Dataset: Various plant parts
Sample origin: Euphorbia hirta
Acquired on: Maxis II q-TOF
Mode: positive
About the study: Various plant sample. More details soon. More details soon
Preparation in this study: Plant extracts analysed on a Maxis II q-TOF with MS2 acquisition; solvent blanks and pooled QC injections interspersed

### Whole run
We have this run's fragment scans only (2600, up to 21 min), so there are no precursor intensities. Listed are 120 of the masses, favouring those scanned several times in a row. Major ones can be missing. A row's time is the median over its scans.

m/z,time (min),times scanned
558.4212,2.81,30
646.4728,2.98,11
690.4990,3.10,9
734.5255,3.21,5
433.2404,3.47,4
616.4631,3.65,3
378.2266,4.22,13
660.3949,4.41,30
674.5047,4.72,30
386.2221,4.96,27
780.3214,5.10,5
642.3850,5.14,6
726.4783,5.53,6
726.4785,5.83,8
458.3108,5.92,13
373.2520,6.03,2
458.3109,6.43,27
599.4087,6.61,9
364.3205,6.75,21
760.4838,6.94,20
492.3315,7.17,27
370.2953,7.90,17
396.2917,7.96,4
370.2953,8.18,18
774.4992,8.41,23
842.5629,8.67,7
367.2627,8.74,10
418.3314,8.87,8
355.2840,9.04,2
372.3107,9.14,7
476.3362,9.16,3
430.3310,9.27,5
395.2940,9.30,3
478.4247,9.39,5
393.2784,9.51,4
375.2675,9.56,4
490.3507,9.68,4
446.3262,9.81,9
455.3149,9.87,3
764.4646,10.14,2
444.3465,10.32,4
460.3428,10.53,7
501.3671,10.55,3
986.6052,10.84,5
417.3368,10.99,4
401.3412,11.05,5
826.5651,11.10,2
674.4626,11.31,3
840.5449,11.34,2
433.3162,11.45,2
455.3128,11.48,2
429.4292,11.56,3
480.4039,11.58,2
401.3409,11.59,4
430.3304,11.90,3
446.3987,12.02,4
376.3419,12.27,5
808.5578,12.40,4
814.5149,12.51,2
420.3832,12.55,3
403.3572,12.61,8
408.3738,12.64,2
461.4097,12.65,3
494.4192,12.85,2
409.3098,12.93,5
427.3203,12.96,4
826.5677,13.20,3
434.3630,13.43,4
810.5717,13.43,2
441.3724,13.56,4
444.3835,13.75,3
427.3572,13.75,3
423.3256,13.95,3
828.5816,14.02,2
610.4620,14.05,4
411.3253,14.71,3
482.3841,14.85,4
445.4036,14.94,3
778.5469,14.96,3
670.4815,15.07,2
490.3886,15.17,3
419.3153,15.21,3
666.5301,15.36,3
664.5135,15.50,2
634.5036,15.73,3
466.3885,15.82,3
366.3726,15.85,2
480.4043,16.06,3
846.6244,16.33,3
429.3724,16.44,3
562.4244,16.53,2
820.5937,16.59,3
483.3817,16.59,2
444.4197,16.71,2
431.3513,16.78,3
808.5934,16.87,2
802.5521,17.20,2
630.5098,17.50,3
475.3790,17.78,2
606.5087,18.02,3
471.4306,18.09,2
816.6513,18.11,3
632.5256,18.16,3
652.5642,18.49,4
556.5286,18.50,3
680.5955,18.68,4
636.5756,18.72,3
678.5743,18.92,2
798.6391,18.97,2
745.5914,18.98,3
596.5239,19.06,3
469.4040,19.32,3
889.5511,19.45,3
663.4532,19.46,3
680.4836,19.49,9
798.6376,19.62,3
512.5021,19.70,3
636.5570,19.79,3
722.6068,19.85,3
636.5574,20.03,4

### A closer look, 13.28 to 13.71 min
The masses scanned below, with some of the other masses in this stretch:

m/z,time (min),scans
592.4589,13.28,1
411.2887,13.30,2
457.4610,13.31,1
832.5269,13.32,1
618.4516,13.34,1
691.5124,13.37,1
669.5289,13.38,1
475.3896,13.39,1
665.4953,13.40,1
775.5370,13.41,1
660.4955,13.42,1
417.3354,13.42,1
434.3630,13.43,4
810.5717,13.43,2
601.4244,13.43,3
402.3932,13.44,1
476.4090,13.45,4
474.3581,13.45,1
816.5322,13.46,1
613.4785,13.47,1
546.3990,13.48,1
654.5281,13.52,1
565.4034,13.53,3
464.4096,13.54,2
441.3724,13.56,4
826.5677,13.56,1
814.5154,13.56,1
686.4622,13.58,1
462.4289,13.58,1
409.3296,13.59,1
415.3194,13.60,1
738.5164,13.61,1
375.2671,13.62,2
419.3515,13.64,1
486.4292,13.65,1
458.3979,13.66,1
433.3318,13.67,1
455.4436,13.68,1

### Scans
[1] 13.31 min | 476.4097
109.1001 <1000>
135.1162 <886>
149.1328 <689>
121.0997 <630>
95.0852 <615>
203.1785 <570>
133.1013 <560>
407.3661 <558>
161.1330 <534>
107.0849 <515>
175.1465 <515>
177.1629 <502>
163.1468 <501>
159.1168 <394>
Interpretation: Likely formula C30H50O3 ([M+NH4]+, ion C30H54NO3+).
Assigned peaks:
- 95.0852: C7H11+
- 107.0849: C8H11+
- 109.1001: C8H13+
- 159.1168: C12H15+
- 163.1468: C12H19+
- 177.1629: C13H21+
- 203.1785: C15H23+

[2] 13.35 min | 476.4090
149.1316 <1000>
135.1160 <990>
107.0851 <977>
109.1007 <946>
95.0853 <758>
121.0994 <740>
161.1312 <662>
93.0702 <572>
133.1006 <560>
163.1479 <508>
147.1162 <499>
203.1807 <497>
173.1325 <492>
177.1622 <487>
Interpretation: Likely formula C30H50O3 ([M+NH4]+, ion C30H54NO3+).
Assigned peaks:
- 93.0702: C7H9+
- 95.0853: C7H11+
- 107.0851: C8H11+
- 109.1007: C8H13+
- 147.1162: C11H15+
- 163.1479: C12H19+
- 173.1325: C13H17+

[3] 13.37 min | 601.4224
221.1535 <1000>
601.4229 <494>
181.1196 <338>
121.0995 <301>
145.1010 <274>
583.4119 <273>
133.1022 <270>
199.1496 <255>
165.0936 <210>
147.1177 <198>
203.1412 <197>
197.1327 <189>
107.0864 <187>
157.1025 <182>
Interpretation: Best ion formula, uncertain: C40H57O4+. This spectrum alone may not be enough to confirm it.

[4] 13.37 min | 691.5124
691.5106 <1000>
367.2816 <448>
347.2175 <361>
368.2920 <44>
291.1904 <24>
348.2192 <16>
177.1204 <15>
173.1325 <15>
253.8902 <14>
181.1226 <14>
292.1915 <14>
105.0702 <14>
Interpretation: Best ion formula, uncertain: C39H72NaO8+. This ion alone may not settle the call.
Assigned peaks:
- 347.2175: C19H32NaO4+
- 367.2816: C20H40NaO4+
- 691.5106: C39H72NaO8+ (precursor)

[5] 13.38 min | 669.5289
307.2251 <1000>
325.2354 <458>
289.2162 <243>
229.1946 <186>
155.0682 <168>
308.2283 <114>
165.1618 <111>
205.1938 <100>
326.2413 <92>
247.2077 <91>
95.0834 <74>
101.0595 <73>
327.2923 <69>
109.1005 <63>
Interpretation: Best ion formula, uncertain: C39H73O8+.
Candidates for C39H72O8 [M+H]+, with the chance of each:
- 9-decanoyloxy-9-(1-decanoyloxyethyl)heptadecanedioic acid, CCCCCCCCCC(=O)OC(C)C(CCCCCCCC(=O)O)(CCCCCCCC(=O)O)OC(=O)CCCCCCCCC 0.09
- something else 0.91
Assigned peaks:
- 101.0595: C5H9O2+
- 109.1005: C8H13+
- 205.1938: C15H25+
- 229.1946: C17H25+
- 289.2162: C19H29O2+
- 307.2251: C19H31O3+
- 325.2354: C19H33O4+

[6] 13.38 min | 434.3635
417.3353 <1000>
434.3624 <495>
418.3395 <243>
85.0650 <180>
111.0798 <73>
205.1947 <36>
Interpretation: Best ion formula, uncertain: C27H48NO3+.
Assigned peaks:
- 85.0650: C5H9O+
- 111.0798: C7H11O+
- 417.3353: C27H45O3+
- 434.3624: C27H48NO3+ (precursor)

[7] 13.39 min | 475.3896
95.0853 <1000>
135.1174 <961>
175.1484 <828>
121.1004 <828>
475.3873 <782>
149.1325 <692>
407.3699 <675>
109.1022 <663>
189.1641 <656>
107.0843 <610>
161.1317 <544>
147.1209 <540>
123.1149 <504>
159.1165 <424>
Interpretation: Best ion formula, uncertain: C29H51N2O3+.
Candidates for C29H50N2O3 [M+H]+, with the chance of each:
- CCC1C(O)C2C3CCC(C(C)CCNC(=O)NC4CC4)C3(C)CCC2C2(C)CCC(O)CC12 0.37
- something else 0.63
Assigned peaks:
- 95.0853: C7H11+
- 107.0843: C8H11+
- 159.1165: C12H15+
- 175.1484: C13H19+
- 189.1641: C14H21+
- 475.3873: C29H51N2O3+ (precursor)

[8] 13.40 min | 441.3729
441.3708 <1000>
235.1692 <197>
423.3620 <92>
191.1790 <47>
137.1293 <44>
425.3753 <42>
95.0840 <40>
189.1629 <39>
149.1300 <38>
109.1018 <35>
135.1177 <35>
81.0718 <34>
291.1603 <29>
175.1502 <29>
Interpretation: Ion formula C30H49O2+; adduct and structure open. A better scan would help confirm this.

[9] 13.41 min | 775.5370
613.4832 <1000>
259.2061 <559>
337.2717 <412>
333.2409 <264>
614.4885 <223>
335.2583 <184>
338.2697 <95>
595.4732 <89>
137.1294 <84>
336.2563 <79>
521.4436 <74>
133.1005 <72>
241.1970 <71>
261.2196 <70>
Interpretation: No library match. Formula: undetermined. Mass differences fit C6H10O5 to 613.4832.

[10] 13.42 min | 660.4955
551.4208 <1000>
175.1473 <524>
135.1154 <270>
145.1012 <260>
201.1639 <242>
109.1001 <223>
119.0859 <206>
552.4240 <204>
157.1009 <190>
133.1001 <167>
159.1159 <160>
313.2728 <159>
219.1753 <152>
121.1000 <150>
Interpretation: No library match. Formula: undetermined. Fragments with one fitting formula: 159.1159 C12H15+, 157.1009 C12H13+, 145.1012 C11H13+.

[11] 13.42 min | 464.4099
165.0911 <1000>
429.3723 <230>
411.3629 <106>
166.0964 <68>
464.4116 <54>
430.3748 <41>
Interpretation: Best ion formula, uncertain: C29H54NO3+.
Candidates for C29H50O3 [M+NH4]+, with the chance of each:
- Cc1c(C)c2c(c(C)c1O)CCC(C)(CCCC(C)CCCC(C)CCCC(C)(C)O)O2 0.25
- 13-hydroxy-alpha-tocopherol, Cc1c(C)c2c(c(C)c1O)CCC(C)(CCCC(C)CCCC(C)CCCC(C)CO)O2 0.09
- Tocopherylquinone, CC1=C(C)C(=O)C(CCC(C)(O)CCCC(C)CCCC(C)CCCC(C)C)=C(C)C1=O 0.08
- Cc1c(C)c2c(c(C)c1O)CCC(C)(CCCC(C)CCCC(C)CCC(O)C(C)C)O2 0.05
- Cc1c(C)c(O)c(C=CC(C)CCCC(C)CCCC(C)CCCC(C)(C)O)c(C)c1O 0.04
- something else 0.49
Assigned peaks:
- 165.0911: C10H13O2+
- 411.3629: C29H47O+
- 429.3723: C29H49O2+
- 464.4116: C29H54NO3+ (precursor)

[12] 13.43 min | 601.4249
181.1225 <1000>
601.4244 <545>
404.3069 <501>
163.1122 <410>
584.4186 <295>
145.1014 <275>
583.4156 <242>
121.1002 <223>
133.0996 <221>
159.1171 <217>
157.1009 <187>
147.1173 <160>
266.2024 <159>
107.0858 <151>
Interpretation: Ion formula C40H57O4+; adduct and structure open.
Assigned peaks:
- 107.0858: C8H11+
- 145.1014: C11H13+
- 147.1173: C11H15+
- 157.1009: C12H13+
- 159.1171: C12H15+
- 163.1122: C11H15O+
- 181.1225: C11H17O2+
- 266.2024: C20H26+•
- 404.3069: C29H40O+•
- 583.4156: C40H55O3+
- 584.4186: C40H56O3+•
- 601.4244: C40H57O4+ (precursor)

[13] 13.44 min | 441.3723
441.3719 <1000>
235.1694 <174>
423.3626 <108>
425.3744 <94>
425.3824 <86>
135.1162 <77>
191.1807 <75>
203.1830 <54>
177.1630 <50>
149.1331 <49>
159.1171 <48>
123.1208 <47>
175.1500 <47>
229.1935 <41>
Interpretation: Ion formula C30H49O2+; adduct and structure open. A better scan would help confirm this.

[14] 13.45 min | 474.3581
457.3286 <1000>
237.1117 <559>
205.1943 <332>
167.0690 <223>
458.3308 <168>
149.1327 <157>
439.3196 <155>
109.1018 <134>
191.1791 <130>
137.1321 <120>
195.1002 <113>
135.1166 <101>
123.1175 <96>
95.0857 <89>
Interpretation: Best ion formula, uncertain: C29H48NO4+.
Assigned peaks:
- 95.0857: C7H11+
- 109.1018: C8H13+
- 137.1321: C10H17+
- 167.0690: C9H11O3+
- 191.1791: C14H23+
- 195.1002: C11H15O3+
- 205.1943: C15H25+
- 237.1117: C13H17O4+
- 439.3196: C29H43O3+
- 457.3286: C29H45O4+

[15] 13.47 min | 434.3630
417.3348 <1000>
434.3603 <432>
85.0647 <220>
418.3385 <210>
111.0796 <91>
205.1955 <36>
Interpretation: Best ion formula, uncertain: C27H48NO3+.
Assigned peaks:
- 85.0647: C5H9O+
- 111.0796: C7H11O+
- 417.3348: C27H45O3+
- 434.3603: C27H48NO3+ (precursor)

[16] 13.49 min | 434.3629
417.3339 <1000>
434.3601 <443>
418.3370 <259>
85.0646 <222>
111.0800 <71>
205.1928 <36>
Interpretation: Best ion formula, uncertain: C27H48NO3+.
Assigned peaks:
- 85.0646: C5H9O+
- 111.0800: C7H11O+
- 417.3339: C27H45O3+
- 434.3601: C27H48NO3+ (precursor)

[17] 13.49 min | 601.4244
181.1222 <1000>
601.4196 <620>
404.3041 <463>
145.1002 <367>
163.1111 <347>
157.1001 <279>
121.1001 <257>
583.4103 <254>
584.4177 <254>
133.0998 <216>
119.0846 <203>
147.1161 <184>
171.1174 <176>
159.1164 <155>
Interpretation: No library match. Formula: undetermined. Fragments with one fitting formula: 163.1111 C11H15O+, 159.1164 C12H15+, 147.1161 C11H15+, 145.1002 C11H13+, 119.0846 C9H11+.

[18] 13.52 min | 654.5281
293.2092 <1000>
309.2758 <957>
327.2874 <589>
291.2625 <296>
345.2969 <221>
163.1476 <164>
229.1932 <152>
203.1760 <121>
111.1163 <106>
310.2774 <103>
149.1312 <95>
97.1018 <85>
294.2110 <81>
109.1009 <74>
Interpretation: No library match. Formula: undetermined. Fragments with one fitting formula: 163.1476 C12H19+, 111.1163 C8H15+, 109.1009 C8H13+.

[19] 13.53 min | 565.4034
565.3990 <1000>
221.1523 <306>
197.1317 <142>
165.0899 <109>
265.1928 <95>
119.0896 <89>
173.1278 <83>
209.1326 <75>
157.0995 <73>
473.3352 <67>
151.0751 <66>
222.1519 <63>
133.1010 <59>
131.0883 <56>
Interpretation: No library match. Tentative formulas, best first: C32H57N2O4S+ 0.13. Fragments with one fitting formula: 173.1278 C8H17N2O2+.

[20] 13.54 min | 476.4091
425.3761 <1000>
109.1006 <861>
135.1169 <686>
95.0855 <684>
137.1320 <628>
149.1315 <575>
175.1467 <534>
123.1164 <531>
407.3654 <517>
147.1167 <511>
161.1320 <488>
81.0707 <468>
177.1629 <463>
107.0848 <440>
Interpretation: Likely formula C30H50O3 ([M+NH4]+, ion C30H54NO3+).
Assigned peaks:
- 95.0855: C7H11+
- 107.0848: C8H11+
- 109.1006: C8H13+
- 137.1320: C10H17+
- 147.1167: C11H15+
- 175.1467: C13H19+
- 177.1629: C13H21+

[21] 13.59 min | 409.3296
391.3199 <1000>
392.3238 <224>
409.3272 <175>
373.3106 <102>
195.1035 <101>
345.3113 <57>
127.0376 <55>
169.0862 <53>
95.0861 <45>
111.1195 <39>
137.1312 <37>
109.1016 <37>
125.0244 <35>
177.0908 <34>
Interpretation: Likely formula C25H44O4 ([M+H]+, ion C25H45O4+).
Assigned peaks:
- 95.0861: C7H11+
- 169.0862: C9H13O3+
- 373.3106: C25H41O2+
- 391.3199: C25H43O3+
- 409.3272: C25H45O4+ (precursor)

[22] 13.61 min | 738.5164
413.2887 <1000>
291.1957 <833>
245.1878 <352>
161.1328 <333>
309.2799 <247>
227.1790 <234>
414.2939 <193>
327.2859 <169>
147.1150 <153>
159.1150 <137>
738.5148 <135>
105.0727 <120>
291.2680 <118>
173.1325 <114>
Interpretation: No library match. Formula: undetermined. Fragments with one fitting formula: 173.1325 C13H17+.

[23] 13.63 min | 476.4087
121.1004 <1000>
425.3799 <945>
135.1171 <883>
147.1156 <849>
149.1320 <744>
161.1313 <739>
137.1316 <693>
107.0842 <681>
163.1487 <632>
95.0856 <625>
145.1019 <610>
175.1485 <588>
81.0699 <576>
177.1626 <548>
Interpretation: Likely formula C30H50O3 ([M+NH4]+, ion C30H54NO3+).
Assigned peaks:
- 81.0699: C6H9+
- 95.0856: C7H11+
- 137.1316: C10H17+
- 147.1156: C11H15+
- 163.1487: C12H19+
- 175.1485: C13H19+
- 177.1626: C13H21+

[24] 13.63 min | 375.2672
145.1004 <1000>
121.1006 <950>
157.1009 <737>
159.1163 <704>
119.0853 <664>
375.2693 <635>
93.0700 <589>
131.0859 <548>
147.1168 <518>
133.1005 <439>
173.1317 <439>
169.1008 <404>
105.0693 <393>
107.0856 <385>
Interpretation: Best ion formula, uncertain: C27H35O+.
Candidates, with the chance of each:
- 3-hydroxy-10'-apo-alpha-carotenal, CC(C=CC=O)=CC=CC=C(C)C=CC=C(C)C=CC1C(C)=CC(O)CC1(C)C as [M+H-H2O]+ 0.13
- CC(C=CC=O)=CC=CC=C(C)C=CC=C(C)C=CC1C(C)=CC=CC1(C)C as [M+H]+ (in silico) 0.09
- something else 0.78
Assigned peaks:
- 93.0700: C7H9+
- 105.0693: C8H9+
- 107.0856: C8H11+
- 119.0853: C9H11+
- 131.0859: C10H11+
- 145.1004: C11H13+
- 147.1168: C11H15+
- 157.1009: C12H13+
- 159.1163: C12H15+
- 169.1008: C13H13+
- 173.1317: C13H17+
- 375.2693: C27H35O+ (precursor)

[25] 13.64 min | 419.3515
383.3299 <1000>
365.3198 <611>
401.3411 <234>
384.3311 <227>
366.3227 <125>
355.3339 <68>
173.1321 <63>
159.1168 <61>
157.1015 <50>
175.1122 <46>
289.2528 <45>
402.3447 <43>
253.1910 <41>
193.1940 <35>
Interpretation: Likely formula C27H46O3 ([M+H]+, ion C27H47O3+).
Assigned peaks:
- 157.1015: C12H13+
- 159.1168: C12H15+
- 173.1321: C13H17+
- 175.1122: C12H15O+
- 289.2528: C20H33O+
- 355.3339: C26H43+
- 365.3198: C27H41+
- 383.3299: C27H43O+
- 401.3411: C27H45O2+

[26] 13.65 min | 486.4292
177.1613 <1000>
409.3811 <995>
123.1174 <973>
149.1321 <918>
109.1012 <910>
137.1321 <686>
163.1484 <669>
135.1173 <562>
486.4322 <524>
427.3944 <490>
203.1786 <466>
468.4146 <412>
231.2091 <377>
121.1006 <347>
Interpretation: Likely formula C32H52O2 ([M+NH4]+, ion C32H56NO2+).
Assigned peaks:
- 109.1012: C8H13+
- 137.1321: C10H17+
- 163.1484: C12H19+
- 203.1786: C15H23+
- 409.3811: C30H49+
- 486.4322: C32H56NO2+ (precursor)

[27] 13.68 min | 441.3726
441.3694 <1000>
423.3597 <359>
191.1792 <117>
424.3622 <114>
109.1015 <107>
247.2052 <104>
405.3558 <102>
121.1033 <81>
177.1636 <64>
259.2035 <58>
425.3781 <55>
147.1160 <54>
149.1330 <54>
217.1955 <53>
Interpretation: Ion formula C30H49O2+; adduct and structure open.
Assigned peaks:
- 109.1015: C8H13+
- 147.1160: C11H15+
- 177.1636: C13H21+
- 191.1792: C14H23+
- 217.1955: C16H25+
- 247.2052: C17H27O+
- 423.3597: C30H47O+
- 441.3694: C30H49O2+ (precursor)

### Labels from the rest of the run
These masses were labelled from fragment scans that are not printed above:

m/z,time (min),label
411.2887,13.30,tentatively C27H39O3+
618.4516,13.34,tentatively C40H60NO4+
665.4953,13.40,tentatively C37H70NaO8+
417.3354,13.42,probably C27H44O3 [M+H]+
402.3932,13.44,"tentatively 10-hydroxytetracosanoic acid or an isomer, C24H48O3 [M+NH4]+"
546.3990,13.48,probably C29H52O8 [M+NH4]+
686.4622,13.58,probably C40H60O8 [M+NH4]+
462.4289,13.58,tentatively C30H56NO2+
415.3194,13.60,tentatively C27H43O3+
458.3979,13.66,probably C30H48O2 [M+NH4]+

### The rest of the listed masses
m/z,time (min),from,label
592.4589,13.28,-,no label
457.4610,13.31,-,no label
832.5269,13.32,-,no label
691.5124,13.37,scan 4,tentatively C39H72NaO8+
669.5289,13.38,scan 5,tentatively C39H73O8+
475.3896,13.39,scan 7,tentatively C29H51N2O3+
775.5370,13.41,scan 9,no label
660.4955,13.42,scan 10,no label
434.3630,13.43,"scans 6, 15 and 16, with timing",probably [M+NH4]+ of the molecule that gives 417.3354 (C27H44O3)
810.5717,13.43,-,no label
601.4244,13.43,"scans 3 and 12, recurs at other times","tentatively C40H57O4+ (perhaps background, or a peak's tail)"
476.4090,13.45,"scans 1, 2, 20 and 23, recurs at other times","probably C30H50O3 [M+NH4]+ (perhaps background, or a peak's tail)"
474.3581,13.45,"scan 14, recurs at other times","tentatively C29H48NO4+ (perhaps background, or a peak's tail)"
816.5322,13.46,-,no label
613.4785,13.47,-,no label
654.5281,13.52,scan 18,no label
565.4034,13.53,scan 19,no label
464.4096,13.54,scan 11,tentatively C29H54NO3+
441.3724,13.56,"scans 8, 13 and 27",probably C30H49O2+
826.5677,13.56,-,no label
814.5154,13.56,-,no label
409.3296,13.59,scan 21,probably C25H44O4 [M+H]+
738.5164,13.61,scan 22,no label
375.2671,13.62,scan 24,tentatively C27H35O+
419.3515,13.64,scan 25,probably C27H46O3 [M+H]+
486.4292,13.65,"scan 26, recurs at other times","probably C32H52O2 [M+NH4]+ (perhaps background, or a peak's tail)"
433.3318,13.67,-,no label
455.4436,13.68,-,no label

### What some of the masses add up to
- At 13.42 min, 2 masses probably come from one molecule, C27H44O3: 417.3354 [M+H]+ and 434.3630 [M+NH4]+.